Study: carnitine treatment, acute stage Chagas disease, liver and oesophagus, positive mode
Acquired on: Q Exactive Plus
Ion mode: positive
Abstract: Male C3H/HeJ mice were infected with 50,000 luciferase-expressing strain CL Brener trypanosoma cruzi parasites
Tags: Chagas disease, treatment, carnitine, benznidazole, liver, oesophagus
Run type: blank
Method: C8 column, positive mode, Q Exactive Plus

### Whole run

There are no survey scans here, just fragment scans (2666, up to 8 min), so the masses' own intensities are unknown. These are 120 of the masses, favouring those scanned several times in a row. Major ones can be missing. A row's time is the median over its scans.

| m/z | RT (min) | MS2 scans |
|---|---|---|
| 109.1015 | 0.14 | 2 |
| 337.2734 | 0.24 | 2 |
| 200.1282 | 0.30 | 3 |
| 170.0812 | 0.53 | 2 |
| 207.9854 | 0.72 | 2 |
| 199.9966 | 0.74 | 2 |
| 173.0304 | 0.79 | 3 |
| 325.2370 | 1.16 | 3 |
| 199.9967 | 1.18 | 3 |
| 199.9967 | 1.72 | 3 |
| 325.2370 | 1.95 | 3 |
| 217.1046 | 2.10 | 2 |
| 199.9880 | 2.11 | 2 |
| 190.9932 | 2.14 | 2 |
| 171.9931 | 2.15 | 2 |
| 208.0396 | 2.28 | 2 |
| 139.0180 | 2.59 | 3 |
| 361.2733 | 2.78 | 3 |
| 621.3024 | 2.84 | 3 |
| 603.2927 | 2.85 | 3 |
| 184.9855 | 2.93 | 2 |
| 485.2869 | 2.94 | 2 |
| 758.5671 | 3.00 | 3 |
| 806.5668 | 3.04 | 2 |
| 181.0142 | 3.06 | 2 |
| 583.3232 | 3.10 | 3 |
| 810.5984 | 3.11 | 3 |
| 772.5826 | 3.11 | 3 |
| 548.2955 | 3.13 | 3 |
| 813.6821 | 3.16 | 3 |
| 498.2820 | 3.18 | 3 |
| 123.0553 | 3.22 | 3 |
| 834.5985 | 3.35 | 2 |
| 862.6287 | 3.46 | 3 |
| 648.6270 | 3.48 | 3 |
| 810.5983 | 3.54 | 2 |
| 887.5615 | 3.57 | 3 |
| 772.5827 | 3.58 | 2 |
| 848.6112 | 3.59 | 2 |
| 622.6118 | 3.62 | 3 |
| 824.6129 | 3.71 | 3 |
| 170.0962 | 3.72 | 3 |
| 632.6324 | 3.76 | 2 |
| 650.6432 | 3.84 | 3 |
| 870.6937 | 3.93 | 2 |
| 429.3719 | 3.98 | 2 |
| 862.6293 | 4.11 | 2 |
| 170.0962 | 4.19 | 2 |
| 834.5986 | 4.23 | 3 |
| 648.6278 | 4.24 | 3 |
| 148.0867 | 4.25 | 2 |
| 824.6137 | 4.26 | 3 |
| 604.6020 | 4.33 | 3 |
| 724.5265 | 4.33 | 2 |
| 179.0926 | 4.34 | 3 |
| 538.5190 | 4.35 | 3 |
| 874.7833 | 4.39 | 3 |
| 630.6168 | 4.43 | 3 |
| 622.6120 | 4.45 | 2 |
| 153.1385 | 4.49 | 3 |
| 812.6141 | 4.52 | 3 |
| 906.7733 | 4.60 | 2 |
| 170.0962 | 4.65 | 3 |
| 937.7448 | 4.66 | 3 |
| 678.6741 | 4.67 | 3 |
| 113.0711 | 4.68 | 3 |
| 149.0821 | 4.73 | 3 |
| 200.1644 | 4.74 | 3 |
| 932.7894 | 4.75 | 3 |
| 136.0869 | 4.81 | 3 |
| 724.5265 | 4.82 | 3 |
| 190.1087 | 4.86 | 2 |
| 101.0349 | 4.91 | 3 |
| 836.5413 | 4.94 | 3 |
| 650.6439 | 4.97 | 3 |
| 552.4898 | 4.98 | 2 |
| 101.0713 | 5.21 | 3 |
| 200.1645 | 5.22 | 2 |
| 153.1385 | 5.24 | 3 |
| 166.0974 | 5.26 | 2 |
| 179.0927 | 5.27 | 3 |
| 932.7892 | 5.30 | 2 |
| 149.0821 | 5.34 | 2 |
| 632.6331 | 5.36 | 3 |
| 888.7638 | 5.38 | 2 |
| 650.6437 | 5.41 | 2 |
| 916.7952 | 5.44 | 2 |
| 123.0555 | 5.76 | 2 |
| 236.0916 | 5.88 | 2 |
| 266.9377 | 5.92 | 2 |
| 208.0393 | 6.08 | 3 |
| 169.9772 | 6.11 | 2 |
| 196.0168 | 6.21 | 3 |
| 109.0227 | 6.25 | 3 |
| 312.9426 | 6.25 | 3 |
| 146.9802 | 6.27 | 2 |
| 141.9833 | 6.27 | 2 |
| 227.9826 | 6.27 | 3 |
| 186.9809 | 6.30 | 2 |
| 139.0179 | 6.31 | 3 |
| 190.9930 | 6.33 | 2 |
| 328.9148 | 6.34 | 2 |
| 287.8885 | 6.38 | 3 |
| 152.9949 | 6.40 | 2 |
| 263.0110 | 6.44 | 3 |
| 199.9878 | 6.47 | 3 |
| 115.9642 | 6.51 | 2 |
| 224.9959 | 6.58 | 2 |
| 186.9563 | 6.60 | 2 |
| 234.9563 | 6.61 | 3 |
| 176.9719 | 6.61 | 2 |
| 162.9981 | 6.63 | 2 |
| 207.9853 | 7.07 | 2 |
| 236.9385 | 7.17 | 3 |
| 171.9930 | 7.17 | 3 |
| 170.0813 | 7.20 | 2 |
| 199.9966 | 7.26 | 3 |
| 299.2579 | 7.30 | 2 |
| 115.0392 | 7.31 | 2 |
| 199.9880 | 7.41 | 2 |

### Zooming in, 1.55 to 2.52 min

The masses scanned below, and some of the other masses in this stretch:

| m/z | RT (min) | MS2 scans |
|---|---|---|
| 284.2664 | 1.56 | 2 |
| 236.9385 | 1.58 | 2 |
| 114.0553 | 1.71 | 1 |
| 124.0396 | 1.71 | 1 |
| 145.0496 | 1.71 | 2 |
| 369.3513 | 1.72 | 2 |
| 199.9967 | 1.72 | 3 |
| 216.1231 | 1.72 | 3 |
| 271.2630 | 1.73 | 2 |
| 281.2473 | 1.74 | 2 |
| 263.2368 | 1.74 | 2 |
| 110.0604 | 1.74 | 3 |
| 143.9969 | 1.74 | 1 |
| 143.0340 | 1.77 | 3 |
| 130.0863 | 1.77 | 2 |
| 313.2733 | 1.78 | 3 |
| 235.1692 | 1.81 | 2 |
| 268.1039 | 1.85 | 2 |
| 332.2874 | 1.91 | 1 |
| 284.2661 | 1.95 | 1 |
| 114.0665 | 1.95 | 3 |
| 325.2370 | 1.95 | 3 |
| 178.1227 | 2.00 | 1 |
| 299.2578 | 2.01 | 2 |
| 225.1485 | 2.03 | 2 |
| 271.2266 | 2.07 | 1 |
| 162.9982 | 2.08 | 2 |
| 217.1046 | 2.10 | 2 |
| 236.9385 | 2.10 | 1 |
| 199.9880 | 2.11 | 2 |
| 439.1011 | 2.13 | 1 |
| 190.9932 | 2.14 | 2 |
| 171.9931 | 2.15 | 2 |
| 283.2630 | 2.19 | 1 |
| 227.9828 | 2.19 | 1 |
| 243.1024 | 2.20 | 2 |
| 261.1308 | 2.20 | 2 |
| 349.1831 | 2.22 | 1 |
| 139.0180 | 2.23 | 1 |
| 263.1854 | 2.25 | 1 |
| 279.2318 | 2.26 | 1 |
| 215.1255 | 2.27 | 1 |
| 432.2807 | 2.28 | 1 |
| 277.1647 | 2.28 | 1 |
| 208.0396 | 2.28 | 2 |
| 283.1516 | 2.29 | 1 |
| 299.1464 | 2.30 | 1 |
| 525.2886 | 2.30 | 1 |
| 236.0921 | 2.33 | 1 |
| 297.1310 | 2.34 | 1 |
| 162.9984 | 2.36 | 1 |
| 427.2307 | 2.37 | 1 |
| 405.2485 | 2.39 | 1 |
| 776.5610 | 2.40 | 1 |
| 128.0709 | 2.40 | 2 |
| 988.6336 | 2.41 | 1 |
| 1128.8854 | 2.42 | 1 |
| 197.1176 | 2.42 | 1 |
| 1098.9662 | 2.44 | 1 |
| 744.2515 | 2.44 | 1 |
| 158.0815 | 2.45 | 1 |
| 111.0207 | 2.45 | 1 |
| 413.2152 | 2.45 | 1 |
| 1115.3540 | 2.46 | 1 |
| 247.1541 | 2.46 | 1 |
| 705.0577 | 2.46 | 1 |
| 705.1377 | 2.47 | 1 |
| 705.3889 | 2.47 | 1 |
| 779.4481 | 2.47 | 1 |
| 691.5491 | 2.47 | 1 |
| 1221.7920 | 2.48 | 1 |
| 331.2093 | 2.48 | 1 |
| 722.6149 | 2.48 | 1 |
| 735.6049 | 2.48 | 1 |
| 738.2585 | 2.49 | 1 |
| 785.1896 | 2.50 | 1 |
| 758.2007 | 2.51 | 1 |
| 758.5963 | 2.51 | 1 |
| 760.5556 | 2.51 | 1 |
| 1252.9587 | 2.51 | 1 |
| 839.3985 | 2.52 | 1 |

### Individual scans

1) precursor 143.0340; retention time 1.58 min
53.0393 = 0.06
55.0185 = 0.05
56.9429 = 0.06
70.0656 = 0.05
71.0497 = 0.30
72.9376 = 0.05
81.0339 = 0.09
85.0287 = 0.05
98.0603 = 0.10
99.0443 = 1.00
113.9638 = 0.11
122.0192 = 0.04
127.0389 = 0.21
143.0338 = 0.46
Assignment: Composition C6H7O4+; not identified further. Confidence 0.98.
Peaks:
- 53.0393: C4H5+ loss of C2H2O4
- 55.0185: C3H3O+ loss of C3H4O3
- 71.0497: C4H7O+ loss of C2O3
- 81.0339: C5H5O+ loss of CH2O3
- 85.0287: C4H5O2+ loss of C2H2O2
- 99.0443: C5H7O2+ loss of CO2
- 143.0338: C6H7O4+ (precursor)

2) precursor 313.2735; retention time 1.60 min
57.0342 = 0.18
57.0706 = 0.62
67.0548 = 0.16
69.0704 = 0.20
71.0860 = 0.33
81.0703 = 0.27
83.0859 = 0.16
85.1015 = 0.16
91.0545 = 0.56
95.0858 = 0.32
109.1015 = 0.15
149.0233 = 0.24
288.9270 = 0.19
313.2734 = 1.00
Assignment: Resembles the [M+H-H2O]+ spectrum of MG 22:0 (m/z 397.3676); the precursor differs by -C6H12. That gives C19H37O3+. The link is tentative.
Peaks:
- 57.0342: C3H5O+
- 57.0706: C4H9+
- 67.0548: C5H7+
- 69.0704: C5H9+
- 71.0860: C5H11+
- 81.0703: C6H9+
- 83.0859: C6H11+
- 85.1015: C6H13+
- 91.0545: C7H7+
- 95.0858: C7H11+
- 109.1015: C8H13+
- 313.2734: C19H37O3+ (precursor)

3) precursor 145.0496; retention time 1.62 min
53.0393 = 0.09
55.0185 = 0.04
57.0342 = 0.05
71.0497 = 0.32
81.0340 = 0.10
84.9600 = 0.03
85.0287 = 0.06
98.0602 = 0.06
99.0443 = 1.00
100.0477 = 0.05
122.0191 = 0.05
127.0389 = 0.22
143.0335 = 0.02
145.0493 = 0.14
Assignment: Composition C6H9O4+; not identified further. Confidence 1.00.
Peaks:
- 53.0393: C4H5+ loss of C2H4O4
- 57.0342: C3H5O+ loss of C3H4O3
- 71.0497: C4H7O+ loss of C2H2O3
- 81.0340: C5H5O+ loss of CH2O2 + H2O
- 85.0287: C4H5O2+ loss of C2H4O2
- 99.0443: C5H7O2+ loss of CH2O2
- 127.0389: C6H7O3+ loss of H2O
- 145.0493: C6H9O4+ (precursor)

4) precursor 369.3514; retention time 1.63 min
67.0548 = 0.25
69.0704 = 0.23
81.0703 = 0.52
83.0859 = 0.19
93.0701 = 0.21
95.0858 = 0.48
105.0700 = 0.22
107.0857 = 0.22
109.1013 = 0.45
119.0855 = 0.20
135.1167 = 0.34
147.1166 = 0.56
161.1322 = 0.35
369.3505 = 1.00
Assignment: Composition C27H45+; not identified further. Confidence 1.00. Class: Steroids and steroid derivatives.
Peaks:
- 67.0548: C5H7+
- 69.0704: C5H9+
- 81.0703: C6H9+
- 83.0859: C6H11+
- 93.0701: C7H9+
- 95.0858: C7H11+
- 105.0700: C8H9+
- 107.0857: C8H11+
- 109.1013: C8H13+
- 119.0855: C9H11+
- 135.1167: C10H15+
- 147.1166: C11H15+
- 161.1322: C12H17+
- 369.3505: C27H45+ (precursor)

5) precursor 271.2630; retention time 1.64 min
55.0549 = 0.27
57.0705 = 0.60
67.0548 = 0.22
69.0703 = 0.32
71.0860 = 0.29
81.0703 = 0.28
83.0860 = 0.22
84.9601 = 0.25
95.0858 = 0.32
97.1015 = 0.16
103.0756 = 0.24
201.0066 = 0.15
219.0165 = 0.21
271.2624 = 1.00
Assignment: C17H35O2+; most likely C17H34O2 as [M+H]+. No structure assigned. Confidence 0.98.
Peaks:
- 55.0549: C4H7+
- 57.0705: C4H9+
- 67.0548: C5H7+
- 69.0703: C5H9+
- 71.0860: C5H11+
- 81.0703: C6H9+
- 83.0860: C6H11+
- 95.0858: C7H11+
- 97.1015: C7H13+
- 103.0756: C5H11O2+
- 271.2624: C17H35O2+ (precursor)

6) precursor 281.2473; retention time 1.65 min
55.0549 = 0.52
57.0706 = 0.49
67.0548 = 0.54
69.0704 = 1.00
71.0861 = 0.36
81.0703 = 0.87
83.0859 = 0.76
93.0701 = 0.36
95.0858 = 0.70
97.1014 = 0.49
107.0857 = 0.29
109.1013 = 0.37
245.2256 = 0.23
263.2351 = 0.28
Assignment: Composition C18H33O2+; not identified further. Confidence 1.00. Class: Fatty Acyls.
Peaks:
- 55.0549: C4H7+
- 57.0706: C4H9+
- 67.0548: C5H7+
- 69.0704: C5H9+
- 71.0861: C5H11+
- 81.0703: C6H9+
- 83.0859: C6H11+
- 93.0701: C7H9+
- 95.0858: C7H11+
- 97.1014: C7H13+
- 107.0857: C8H11+
- 109.1013: C8H13+

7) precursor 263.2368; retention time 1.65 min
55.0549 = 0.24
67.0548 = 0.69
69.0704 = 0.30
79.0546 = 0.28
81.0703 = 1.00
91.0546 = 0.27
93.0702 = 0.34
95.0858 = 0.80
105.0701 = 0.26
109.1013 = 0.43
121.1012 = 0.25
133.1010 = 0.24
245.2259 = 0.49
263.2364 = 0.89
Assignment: Composition C18H31O+; not identified further. Confidence 1.00. Class: Fatty Acyls.
Peaks:
- 55.0549: C4H7+
- 67.0548: C5H7+
- 69.0704: C5H9+
- 79.0546: C6H7+
- 81.0703: C6H9+
- 91.0546: C7H7+
- 93.0702: C7H9+
- 95.0858: C7H11+
- 105.0701: C8H9+
- 109.1013: C8H13+
- 121.1012: C9H13+
- 133.1010: C10H13+
- 245.2259: C18H29+ loss of H2O
- 263.2364: C18H31O+ (precursor)

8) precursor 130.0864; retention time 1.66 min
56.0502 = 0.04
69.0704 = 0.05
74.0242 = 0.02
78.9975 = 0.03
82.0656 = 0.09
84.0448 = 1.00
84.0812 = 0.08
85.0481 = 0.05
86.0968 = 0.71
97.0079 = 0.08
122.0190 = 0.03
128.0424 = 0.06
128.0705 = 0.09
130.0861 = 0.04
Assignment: Composition C6H12NO2+; not identified further. Confidence 0.99.
Peaks:
- 56.0502: C3H6N+ loss of C3H6O2
- 69.0704: C5H9+ loss of CH3NO2
- 82.0656: C5H8N+ loss of CH4O2
- 84.0448: C4H6NO+ loss of C2H6O
- 84.0812: C5H10N+ loss of CH2O2
- 86.0968: C5H12N+ loss of CO2
- 130.0861: C6H12NO2+ (precursor)

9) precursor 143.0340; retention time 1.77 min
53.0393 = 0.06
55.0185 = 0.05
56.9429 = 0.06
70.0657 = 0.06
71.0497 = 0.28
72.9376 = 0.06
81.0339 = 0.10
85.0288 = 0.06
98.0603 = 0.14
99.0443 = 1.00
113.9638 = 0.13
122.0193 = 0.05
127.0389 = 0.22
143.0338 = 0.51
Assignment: Composition C6H7O4+; not identified further. Confidence 0.98.
Peaks:
- 53.0393: C4H5+ loss of C2H2O4
- 55.0185: C3H3O+ loss of C3H4O3
- 71.0497: C4H7O+ loss of C2O3
- 81.0339: C5H5O+ loss of CH2O3
- 85.0288: C4H5O2+ loss of C2H2O2
- 99.0443: C5H7O2+ loss of CO2
- 143.0338: C6H7O4+ (precursor)

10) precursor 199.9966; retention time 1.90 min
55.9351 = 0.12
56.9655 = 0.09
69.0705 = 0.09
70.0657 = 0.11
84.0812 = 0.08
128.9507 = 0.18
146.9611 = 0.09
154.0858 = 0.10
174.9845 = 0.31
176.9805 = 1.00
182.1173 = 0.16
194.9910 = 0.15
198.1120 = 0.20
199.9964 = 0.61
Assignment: Reads as iron adduct ion (FeC2H9N4O2Na+). Confidence 0.93.

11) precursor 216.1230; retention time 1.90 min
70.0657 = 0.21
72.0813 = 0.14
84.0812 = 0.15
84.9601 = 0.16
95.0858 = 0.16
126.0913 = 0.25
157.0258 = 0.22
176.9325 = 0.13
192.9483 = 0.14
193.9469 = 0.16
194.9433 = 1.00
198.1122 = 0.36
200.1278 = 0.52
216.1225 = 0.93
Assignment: Best ion formula, uncertain: C10H18NO4+.

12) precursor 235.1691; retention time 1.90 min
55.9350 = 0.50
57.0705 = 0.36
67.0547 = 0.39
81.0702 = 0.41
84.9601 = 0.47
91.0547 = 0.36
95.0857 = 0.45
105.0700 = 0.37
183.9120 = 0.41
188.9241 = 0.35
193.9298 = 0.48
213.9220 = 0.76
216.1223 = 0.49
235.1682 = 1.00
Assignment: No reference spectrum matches. No confident formula. Small ions: 105.0700 C8H9+, 95.0857 C7H11+, 91.0547 C7H7+, 81.0702 C6H9+, 67.0547 C5H7+, 57.0705 C4H9+. Possible markers: 91.0547 (benzyl or tropylium).

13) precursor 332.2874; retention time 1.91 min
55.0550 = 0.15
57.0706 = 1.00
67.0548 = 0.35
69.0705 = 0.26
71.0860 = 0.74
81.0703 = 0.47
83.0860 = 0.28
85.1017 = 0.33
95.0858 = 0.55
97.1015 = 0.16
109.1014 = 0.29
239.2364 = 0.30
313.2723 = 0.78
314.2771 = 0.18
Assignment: A weak lead: MG 16:0, C19H38O4, [M+H]+. The selected precursor is its M+1 isotope peak. Confidence 0.52.

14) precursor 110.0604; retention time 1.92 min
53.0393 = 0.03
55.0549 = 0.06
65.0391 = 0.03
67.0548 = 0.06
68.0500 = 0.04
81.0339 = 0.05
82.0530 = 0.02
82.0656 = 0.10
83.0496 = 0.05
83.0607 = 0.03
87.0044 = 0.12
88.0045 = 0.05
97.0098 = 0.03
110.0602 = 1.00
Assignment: C6H8NO+; most likely C6H7NO as [M+H]+. No structure assigned. This scan alone may not settle the call. Confidence 0.84.
Peaks:
- 53.0393: C4H5+ loss of C2H3NO
- 55.0549: C4H7+ loss of C2HNO
- 65.0391: C5H5+ loss of CH3NO
- 67.0548: C5H7+ loss of HNCO
- 68.0500: C4H6N+ loss of C2H2O
- 81.0339: C5H5O+ loss of CH3N
- 82.0656: C5H8N+ loss of CO
- 83.0496: C5H7O+ loss of HCN
- 110.0602: C6H8NO+ (precursor)
Ranked candidates for C6H7NO [M+H]+:
- 2-aminophenol, Nc1ccccc1O (0.05)
- 2-methyl-4-oxopent-2-enenitrile, CC(=O)C=C(C)C#N (0.04)
- 3-oxocyclopentanecarbonitrile, N#CC1CCC(=O)C1 (0.03)
- other (0.88)

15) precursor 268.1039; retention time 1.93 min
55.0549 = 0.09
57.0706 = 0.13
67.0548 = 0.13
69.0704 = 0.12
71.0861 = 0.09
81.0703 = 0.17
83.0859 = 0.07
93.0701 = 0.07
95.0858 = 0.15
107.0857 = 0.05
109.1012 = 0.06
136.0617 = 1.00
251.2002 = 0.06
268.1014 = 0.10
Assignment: [M+H]+ of C10H13N5O4; a weak lead is Adenosine, Nc1ncnc2c1ncn2C1OC(CO)C(O)C1O or something close to it. Confidence 0.52.
Peaks:
- 55.0549: C4H7+
- 57.0706: C4H9+
- 67.0548: C5H7+
- 69.0704: C5H9+
- 71.0861: C5H11+
- 81.0703: C6H9+
- 83.0859: C6H11+
- 93.0701: C7H9+
- 95.0858: C7H11+
- 136.0617: C5H6N5+
- 268.1014: C10H14N5O4+ (precursor)
Ranked candidates for C10H13N5O4 [M+H]+:
- Adenosine, Nc1ncnc2c1ncn2C1OC(CO)C(O)C1O (0.15)
- other (0.85)

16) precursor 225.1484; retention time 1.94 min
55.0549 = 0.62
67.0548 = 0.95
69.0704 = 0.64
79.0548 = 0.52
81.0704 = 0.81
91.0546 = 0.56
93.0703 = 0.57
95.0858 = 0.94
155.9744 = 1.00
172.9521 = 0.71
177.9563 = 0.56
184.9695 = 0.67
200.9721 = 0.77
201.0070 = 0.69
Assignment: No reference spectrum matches. No confident formula. Small ions: 95.0858 C7H11+, 93.0703 C7H9+, 91.0546 C7H7+, 81.0704 C6H9+, 79.0548 C6H7+, 69.0704 C5H9+, 67.0548 C5H7+, 55.0549 C4H7+. Possible markers: 91.0546 (benzyl or tropylium).

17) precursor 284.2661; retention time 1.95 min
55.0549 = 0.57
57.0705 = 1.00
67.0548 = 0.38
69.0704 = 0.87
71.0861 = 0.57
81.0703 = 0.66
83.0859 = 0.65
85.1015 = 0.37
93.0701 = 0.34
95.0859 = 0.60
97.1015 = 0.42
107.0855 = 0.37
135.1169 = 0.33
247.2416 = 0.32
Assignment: A weak lead: FA 18:1, C18H34O2, [M+H]+. The selected precursor is its M+1 isotope peak. Confidence 0.69.

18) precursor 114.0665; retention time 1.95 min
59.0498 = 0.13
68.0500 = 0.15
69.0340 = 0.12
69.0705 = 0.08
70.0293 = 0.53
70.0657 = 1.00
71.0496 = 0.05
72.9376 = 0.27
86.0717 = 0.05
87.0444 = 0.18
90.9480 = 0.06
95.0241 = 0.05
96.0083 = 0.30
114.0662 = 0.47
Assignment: Best ion formula, uncertain: C4H8N3O+.

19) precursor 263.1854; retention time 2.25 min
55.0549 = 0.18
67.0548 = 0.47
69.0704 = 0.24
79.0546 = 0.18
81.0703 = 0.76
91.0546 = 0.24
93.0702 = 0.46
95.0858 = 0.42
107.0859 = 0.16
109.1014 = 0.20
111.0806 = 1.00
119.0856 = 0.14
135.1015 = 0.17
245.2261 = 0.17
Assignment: C13H27O5+; most likely C13H26O5 as [M+H]+. No structure assigned. Confidence 0.96.
Peaks:
- 55.0549: C4H7+
- 67.0548: C5H7+
- 69.0704: C5H9+
- 79.0546: C6H7+
- 81.0703: C6H9+
- 91.0546: C7H7+
- 93.0702: C7H9+
- 95.0858: C7H11+
- 107.0859: C8H11+
- 109.1014: C8H13+
- 111.0806: C7H11O+
- 119.0856: C9H11+
- 135.1015: C6H15O3+

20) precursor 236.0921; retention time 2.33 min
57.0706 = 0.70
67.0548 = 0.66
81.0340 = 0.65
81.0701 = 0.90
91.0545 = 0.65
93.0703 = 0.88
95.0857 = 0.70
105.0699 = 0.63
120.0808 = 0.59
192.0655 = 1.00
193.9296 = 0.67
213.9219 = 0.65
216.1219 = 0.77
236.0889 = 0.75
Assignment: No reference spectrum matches. Tentative formulas, best first: C12H14NO4+ 0.83. The first would be C12H13NO4 as [M+H]+. Assuming C12H14NO4+: peaks explained: 192.0655 C10H10NO3+, 120.0808 C8H10N+, 105.0699 C8H9+, 95.0857 C7H11+, 93.0703 C7H9+, 91.0545 C7H7+, 81.0701 C6H9+, 81.0340 C5H5O+, 67.0548 C5H7+, 57.0706 C4H9+.

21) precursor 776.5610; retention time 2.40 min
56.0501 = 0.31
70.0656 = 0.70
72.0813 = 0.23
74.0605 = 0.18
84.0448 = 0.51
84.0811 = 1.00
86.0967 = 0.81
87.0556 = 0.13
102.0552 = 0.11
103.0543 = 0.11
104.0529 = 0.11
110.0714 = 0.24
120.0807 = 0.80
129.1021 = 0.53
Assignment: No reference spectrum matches. No confident formula. Small ions: 120.0807 C8H10N+, 110.0714 C5H8N3+, 103.0543 C8H7+, 102.0552 C4H8NO2+, 87.0556 C3H7N2O+, 86.0967 C5H12N+, 84.0811 C5H10N+, 84.0448 C4H6NO+, 74.0605 C3H8NO+, 72.0813 C4H10N+, 70.0656 C4H8N+, 56.0501 C3H6N+. Possible markers: 120.0807 (phenylalanine immonium), 110.0714 (histidine immonium), 86.0967 (leucine or isoleucine immonium).

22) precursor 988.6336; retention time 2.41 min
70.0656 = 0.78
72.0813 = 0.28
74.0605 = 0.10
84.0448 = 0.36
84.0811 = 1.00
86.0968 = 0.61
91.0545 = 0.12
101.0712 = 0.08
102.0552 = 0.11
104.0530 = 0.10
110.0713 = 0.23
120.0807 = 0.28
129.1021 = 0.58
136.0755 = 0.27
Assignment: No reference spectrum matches. No confident formula. Small ions: 120.0807 C8H10N+, 110.0713 C5H8N3+, 102.0552 C4H8NO2+, 101.0712 C4H9N2O+, 91.0545 C7H7+, 86.0968 C5H12N+, 84.0811 C5H10N+, 84.0448 C4H6NO+, 74.0605 C3H8NO+, 72.0813 C4H10N+, 70.0656 C4H8N+. Possible markers: 120.0807 (phenylalanine immonium), 110.0713 (histidine immonium), 86.0968 (leucine or isoleucine immonium).

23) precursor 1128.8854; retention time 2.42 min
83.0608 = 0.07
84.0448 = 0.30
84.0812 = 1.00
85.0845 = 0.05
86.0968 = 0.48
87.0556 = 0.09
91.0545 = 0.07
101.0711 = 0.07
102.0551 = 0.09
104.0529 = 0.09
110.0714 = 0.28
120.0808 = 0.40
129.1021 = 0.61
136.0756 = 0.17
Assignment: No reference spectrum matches. No confident formula. Small ions: 136.0756 C8H10NO+, 129.1021 C6H13N2O+, 120.0808 C8H10N+, 110.0714 C5H8N3+, 102.0551 C4H8NO2+, 101.0711 C4H9N2O+, 91.0545 C7H7+, 87.0556 C3H7N2O+, 86.0968 C5H12N+, 84.0812 C5H10N+, 84.0448 C4H6NO+, 83.0608 C4H7N2+. Possible markers: 136.0756 (tyrosine immonium), 120.0808 (phenylalanine immonium), 110.0714 (histidine immonium).

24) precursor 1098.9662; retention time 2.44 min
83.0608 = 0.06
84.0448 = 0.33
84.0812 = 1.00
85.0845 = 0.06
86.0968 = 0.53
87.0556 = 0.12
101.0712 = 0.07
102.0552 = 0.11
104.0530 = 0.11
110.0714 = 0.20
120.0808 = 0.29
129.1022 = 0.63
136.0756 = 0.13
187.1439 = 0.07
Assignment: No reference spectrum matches. No confident formula. Small ions: 136.0756 C8H10NO+, 129.1022 C6H13N2O+, 120.0808 C8H10N+, 110.0714 C5H8N3+, 102.0552 C4H8NO2+, 101.0712 C4H9N2O+, 87.0556 C3H7N2O+, 86.0968 C5H12N+, 84.0812 C5H10N+, 84.0448 C4H6NO+, 83.0608 C4H7N2+. Possible markers: 120.0808 (phenylalanine immonium), 110.0714 (histidine immonium), 86.0968 (leucine or isoleucine immonium).

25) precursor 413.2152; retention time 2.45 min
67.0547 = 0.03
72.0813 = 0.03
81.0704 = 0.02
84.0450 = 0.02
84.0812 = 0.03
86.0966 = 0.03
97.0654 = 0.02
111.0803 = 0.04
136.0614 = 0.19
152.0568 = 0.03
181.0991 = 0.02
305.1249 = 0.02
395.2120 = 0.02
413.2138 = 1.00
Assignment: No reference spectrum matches. No confident formula. Small ions: 97.0654 C6H9O+, 86.0966 C5H12N+, 84.0812 C5H10N+, 84.0450 C4H6NO+, 81.0704 C6H9+, 72.0813 C4H10N+, 67.0547 C5H7+. Possible markers: 86.0966 (leucine or isoleucine immonium), 84.0812 (lysine or pipecolate immonium).

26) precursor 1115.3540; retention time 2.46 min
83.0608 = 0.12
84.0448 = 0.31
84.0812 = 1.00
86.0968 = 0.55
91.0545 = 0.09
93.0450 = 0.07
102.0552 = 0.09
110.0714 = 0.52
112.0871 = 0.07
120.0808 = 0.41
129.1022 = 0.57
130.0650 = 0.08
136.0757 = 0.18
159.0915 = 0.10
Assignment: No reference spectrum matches. No confident formula. Small ions: 159.0915 C10H11N2+, 136.0757 C8H10NO+, 130.0650 C9H8N+, 129.1022 C6H13N2O+, 120.0808 C8H10N+, 112.0871 C5H10N3+, 110.0714 C5H8N3+, 102.0552 C4H8NO2+, 93.0450 C5H5N2+, 91.0545 C7H7+, 86.0968 C5H12N+, 84.0812 C5H10N+, 84.0448 C4H6NO+, 83.0608 C4H7N2+. Possible markers: 136.0757 (tyrosine immonium), 120.0808 (phenylalanine immonium), 110.0714 (histidine immonium).

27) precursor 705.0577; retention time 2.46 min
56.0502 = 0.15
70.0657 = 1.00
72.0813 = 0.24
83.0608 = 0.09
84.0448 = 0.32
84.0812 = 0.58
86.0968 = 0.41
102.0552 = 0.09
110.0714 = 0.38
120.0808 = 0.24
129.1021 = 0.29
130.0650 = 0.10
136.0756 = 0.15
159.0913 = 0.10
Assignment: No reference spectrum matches. No confident formula. Small ions: 136.0756 C8H10NO+, 130.0650 C9H8N+, 129.1021 C6H13N2O+, 120.0808 C8H10N+, 110.0714 C5H8N3+, 102.0552 C4H8NO2+, 86.0968 C5H12N+, 84.0812 C5H10N+, 84.0448 C4H6NO+, 83.0608 C4H7N2+, 72.0813 C4H10N+, 70.0657 C4H8N+, 56.0502 C3H6N+. Possible markers: 120.0808 (phenylalanine immonium), 110.0714 (histidine immonium), 86.0968 (leucine or isoleucine immonium).

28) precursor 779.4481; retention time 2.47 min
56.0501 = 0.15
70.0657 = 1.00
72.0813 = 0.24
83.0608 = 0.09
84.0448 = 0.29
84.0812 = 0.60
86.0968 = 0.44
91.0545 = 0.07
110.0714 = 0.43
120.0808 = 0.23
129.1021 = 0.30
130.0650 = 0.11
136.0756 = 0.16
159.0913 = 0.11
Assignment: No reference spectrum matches. No confident formula. Small ions: 136.0756 C8H10NO+, 130.0650 C9H8N+, 129.1021 C6H13N2O+, 120.0808 C8H10N+, 110.0714 C5H8N3+, 91.0545 C7H7+, 86.0968 C5H12N+, 84.0812 C5H10N+, 84.0448 C4H6NO+, 83.0608 C4H7N2+, 72.0813 C4H10N+, 70.0657 C4H8N+, 56.0501 C3H6N+. Possible markers: 136.0756 (tyrosine immonium), 120.0808 (phenylalanine immonium), 110.0714 (histidine immonium).

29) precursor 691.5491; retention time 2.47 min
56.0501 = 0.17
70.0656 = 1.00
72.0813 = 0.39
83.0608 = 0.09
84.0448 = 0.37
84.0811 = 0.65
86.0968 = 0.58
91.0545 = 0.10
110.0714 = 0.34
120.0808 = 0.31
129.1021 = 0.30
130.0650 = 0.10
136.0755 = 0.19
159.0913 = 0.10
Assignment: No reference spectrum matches. No confident formula. Small ions: 130.0650 C9H8N+, 120.0808 C8H10N+, 110.0714 C5H8N3+, 91.0545 C7H7+, 86.0968 C5H12N+, 84.0811 C5H10N+, 84.0448 C4H6NO+, 83.0608 C4H7N2+, 72.0813 C4H10N+, 70.0656 C4H8N+, 56.0501 C3H6N+. Possible markers: 120.0808 (phenylalanine immonium), 110.0714 (histidine immonium), 86.0968 (leucine or isoleucine immonium).

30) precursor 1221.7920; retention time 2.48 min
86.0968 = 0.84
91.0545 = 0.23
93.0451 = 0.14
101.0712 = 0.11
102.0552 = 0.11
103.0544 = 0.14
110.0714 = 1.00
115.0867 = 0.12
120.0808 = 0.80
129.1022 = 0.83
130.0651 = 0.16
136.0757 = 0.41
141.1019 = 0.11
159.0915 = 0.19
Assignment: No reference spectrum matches. No confident formula. Small ions: 159.0915 C10H11N2+, 136.0757 C8H10NO+, 130.0651 C9H8N+, 129.1022 C6H13N2O+, 120.0808 C8H10N+, 115.0867 C5H11N2O+, 110.0714 C5H8N3+, 103.0544 C8H7+, 102.0552 C4H8NO2+, 101.0712 C4H9N2O+, 93.0451 C5H5N2+, 91.0545 C7H7+, 86.0968 C5H12N+. Possible markers: 159.0915 (tryptophan immonium), 136.0757 (tyrosine immonium), 130.0651 (indole methylene).

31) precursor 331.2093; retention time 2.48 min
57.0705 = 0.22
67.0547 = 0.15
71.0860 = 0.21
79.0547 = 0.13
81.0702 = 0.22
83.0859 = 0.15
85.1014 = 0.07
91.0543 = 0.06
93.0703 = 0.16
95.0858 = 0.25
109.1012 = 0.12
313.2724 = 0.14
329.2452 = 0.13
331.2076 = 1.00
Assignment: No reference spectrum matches. No confident formula. Small ions: 109.1012 C8H13+, 95.0858 C7H11+, 93.0703 C7H9+, 91.0543 C7H7+, 85.1014 C6H13+, 83.0859 C6H11+, 81.0702 C6H9+, 79.0547 C6H7+, 71.0860 C5H11+, 67.0547 C5H7+, 57.0705 C4H9+. Possible markers: 91.0543 (benzyl or tropylium).

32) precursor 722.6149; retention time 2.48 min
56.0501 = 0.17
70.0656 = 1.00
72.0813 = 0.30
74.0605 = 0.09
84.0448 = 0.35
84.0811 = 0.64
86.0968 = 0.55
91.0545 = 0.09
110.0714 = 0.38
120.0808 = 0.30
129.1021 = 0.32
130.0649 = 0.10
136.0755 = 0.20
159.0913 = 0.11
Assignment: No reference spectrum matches. Tentative formulas, best first: C39H85N3O6P+ 0.15. Small ions: 130.0649 C9H8N+, 120.0808 C8H10N+, 110.0714 C5H8N3+, 91.0545 C7H7+, 86.0968 C5H12N+, 84.0811 C5H10N+, 84.0448 C4H6NO+, 74.0605 C3H8NO+, 72.0813 C4H10N+, 70.0656 C4H8N+, 56.0501 C3H6N+. Possible markers: 120.0808 (phenylalanine immonium), 110.0714 (histidine immonium), 86.0968 (leucine or isoleucine immonium).

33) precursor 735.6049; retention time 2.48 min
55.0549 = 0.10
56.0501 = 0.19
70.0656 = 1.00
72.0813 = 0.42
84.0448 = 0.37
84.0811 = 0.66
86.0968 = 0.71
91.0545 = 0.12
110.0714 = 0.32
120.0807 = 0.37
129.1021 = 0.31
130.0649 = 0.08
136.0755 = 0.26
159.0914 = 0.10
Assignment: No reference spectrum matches. No confident formula. Small ions: 159.0914 C10H11N2+, 130.0649 C9H8N+, 120.0807 C8H10N+, 110.0714 C5H8N3+, 91.0545 C7H7+, 86.0968 C5H12N+, 84.0811 C5H10N+, 84.0448 C4H6NO+, 72.0813 C4H10N+, 70.0656 C4H8N+, 56.0501 C3H6N+, 55.0549 C4H7+. Possible markers: 120.0807 (phenylalanine immonium), 110.0714 (histidine immonium), 86.0968 (leucine or isoleucine immonium).

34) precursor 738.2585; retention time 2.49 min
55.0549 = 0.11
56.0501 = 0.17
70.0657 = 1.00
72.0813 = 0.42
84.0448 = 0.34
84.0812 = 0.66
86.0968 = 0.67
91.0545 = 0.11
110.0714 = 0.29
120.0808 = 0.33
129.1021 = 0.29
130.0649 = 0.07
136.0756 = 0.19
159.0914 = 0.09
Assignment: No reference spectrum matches. No confident formula. Small ions: 159.0914 C10H11N2+, 136.0756 C8H10NO+, 130.0649 C9H8N+, 129.1021 C6H13N2O+, 120.0808 C8H10N+, 110.0714 C5H8N3+, 91.0545 C7H7+, 86.0968 C5H12N+, 84.0812 C5H10N+, 84.0448 C4H6NO+, 72.0813 C4H10N+, 70.0657 C4H8N+, 56.0501 C3H6N+, 55.0549 C4H7+. Possible markers: 136.0756 (tyrosine immonium), 120.0808 (phenylalanine immonium), 110.0714 (histidine immonium).

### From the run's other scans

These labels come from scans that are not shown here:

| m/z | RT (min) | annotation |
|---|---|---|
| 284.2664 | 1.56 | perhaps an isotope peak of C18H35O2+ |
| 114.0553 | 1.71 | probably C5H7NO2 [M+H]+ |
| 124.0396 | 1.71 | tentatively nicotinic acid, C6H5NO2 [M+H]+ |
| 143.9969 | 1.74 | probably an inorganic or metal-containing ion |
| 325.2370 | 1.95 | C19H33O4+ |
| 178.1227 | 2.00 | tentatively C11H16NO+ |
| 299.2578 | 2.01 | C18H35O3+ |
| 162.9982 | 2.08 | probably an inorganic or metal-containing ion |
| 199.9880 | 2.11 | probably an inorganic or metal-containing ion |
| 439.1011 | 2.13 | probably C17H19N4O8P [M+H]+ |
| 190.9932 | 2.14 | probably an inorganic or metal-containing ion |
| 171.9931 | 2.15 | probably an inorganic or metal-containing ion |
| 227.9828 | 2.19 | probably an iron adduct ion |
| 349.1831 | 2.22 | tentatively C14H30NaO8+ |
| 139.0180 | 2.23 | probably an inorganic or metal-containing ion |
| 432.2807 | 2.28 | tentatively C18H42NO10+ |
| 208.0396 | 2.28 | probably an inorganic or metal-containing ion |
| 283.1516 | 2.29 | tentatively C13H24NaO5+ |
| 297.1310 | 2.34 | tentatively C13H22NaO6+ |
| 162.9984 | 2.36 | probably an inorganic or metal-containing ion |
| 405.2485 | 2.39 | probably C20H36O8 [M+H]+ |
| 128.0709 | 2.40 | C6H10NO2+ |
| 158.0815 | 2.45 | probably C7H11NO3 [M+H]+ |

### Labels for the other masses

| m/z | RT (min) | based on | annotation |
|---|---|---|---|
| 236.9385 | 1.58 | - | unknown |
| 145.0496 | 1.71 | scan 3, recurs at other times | C6H9O4+ (perhaps background, or a peak's tail) |
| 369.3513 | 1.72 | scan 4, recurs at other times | C27H45+ (perhaps background, or a peak's tail) |
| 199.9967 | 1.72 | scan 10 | probably an iron adduct ion |
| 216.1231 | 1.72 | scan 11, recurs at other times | tentatively C10H18NO4+ (perhaps background, or a peak's tail) |
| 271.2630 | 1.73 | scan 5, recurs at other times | probably C17H34O2 [M+H]+ (perhaps background, or a peak's tail) |
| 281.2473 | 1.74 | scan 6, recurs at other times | C18H33O2+ (perhaps background, or a peak's tail) |
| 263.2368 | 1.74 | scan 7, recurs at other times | C18H31O+ (perhaps background, or a peak's tail) |
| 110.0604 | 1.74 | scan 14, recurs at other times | probably C6H7NO [M+H]+ (perhaps background, or a peak's tail) |
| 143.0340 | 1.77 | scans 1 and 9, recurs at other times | C6H7O4+ (perhaps background, or a peak's tail) |
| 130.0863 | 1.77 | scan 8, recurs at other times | C6H12NO2+ (perhaps background, or a peak's tail) |
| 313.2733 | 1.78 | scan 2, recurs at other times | C19H37O3+ (perhaps background, or a peak's tail) |
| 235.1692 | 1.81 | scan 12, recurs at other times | unknown (perhaps background, or a peak's tail) |
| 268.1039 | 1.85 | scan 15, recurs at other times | tentatively Adenosine or an isomer, C10H13N5O4 [M+H]+ (perhaps background, or a peak's tail) |
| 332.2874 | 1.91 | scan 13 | perhaps an isotope peak of C19H39O4+ |
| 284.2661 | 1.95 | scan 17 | perhaps an isotope peak of C18H35O2+ |
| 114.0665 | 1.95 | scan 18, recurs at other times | tentatively C4H8N3O+ (perhaps background, or a peak's tail) |
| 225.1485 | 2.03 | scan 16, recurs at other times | unknown (perhaps background, or a peak's tail) |
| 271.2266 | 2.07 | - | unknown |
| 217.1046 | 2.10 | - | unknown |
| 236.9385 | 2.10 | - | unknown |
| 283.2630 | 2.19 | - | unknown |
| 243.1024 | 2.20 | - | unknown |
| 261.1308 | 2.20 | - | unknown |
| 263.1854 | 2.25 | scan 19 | probably C13H26O5 [M+H]+ |
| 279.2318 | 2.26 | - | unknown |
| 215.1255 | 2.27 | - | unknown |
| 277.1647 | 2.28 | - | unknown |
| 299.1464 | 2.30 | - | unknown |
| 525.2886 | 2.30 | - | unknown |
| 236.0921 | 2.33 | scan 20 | unknown |
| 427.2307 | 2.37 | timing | probably [M+Na]+ of the molecule that gives 405.2485 (C20H36O8) |
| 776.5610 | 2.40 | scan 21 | unknown |
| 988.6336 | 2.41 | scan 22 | unknown |
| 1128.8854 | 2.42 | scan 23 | unknown |
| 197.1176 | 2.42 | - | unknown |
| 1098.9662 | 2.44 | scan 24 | unknown |
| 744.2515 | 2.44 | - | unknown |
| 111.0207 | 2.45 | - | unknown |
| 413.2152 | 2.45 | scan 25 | unknown |
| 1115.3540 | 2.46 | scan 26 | unknown |
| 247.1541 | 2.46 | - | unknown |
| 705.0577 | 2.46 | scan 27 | unknown |
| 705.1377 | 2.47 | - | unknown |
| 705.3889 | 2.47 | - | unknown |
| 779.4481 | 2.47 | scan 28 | unknown |
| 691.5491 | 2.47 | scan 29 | unknown |
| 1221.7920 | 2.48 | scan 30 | unknown |
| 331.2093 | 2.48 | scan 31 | unknown |
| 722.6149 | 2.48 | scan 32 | unknown |
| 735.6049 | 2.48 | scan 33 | unknown |
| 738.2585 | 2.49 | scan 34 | unknown |
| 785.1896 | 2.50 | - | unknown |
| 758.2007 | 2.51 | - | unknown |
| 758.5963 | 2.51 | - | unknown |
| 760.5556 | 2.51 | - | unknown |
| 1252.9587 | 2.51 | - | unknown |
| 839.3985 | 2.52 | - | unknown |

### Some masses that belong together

- At 2.39 min, 2 masses probably come from one molecule, C20H36O8: 405.2485 [M+H]+ and 427.2307 [M+Na]+.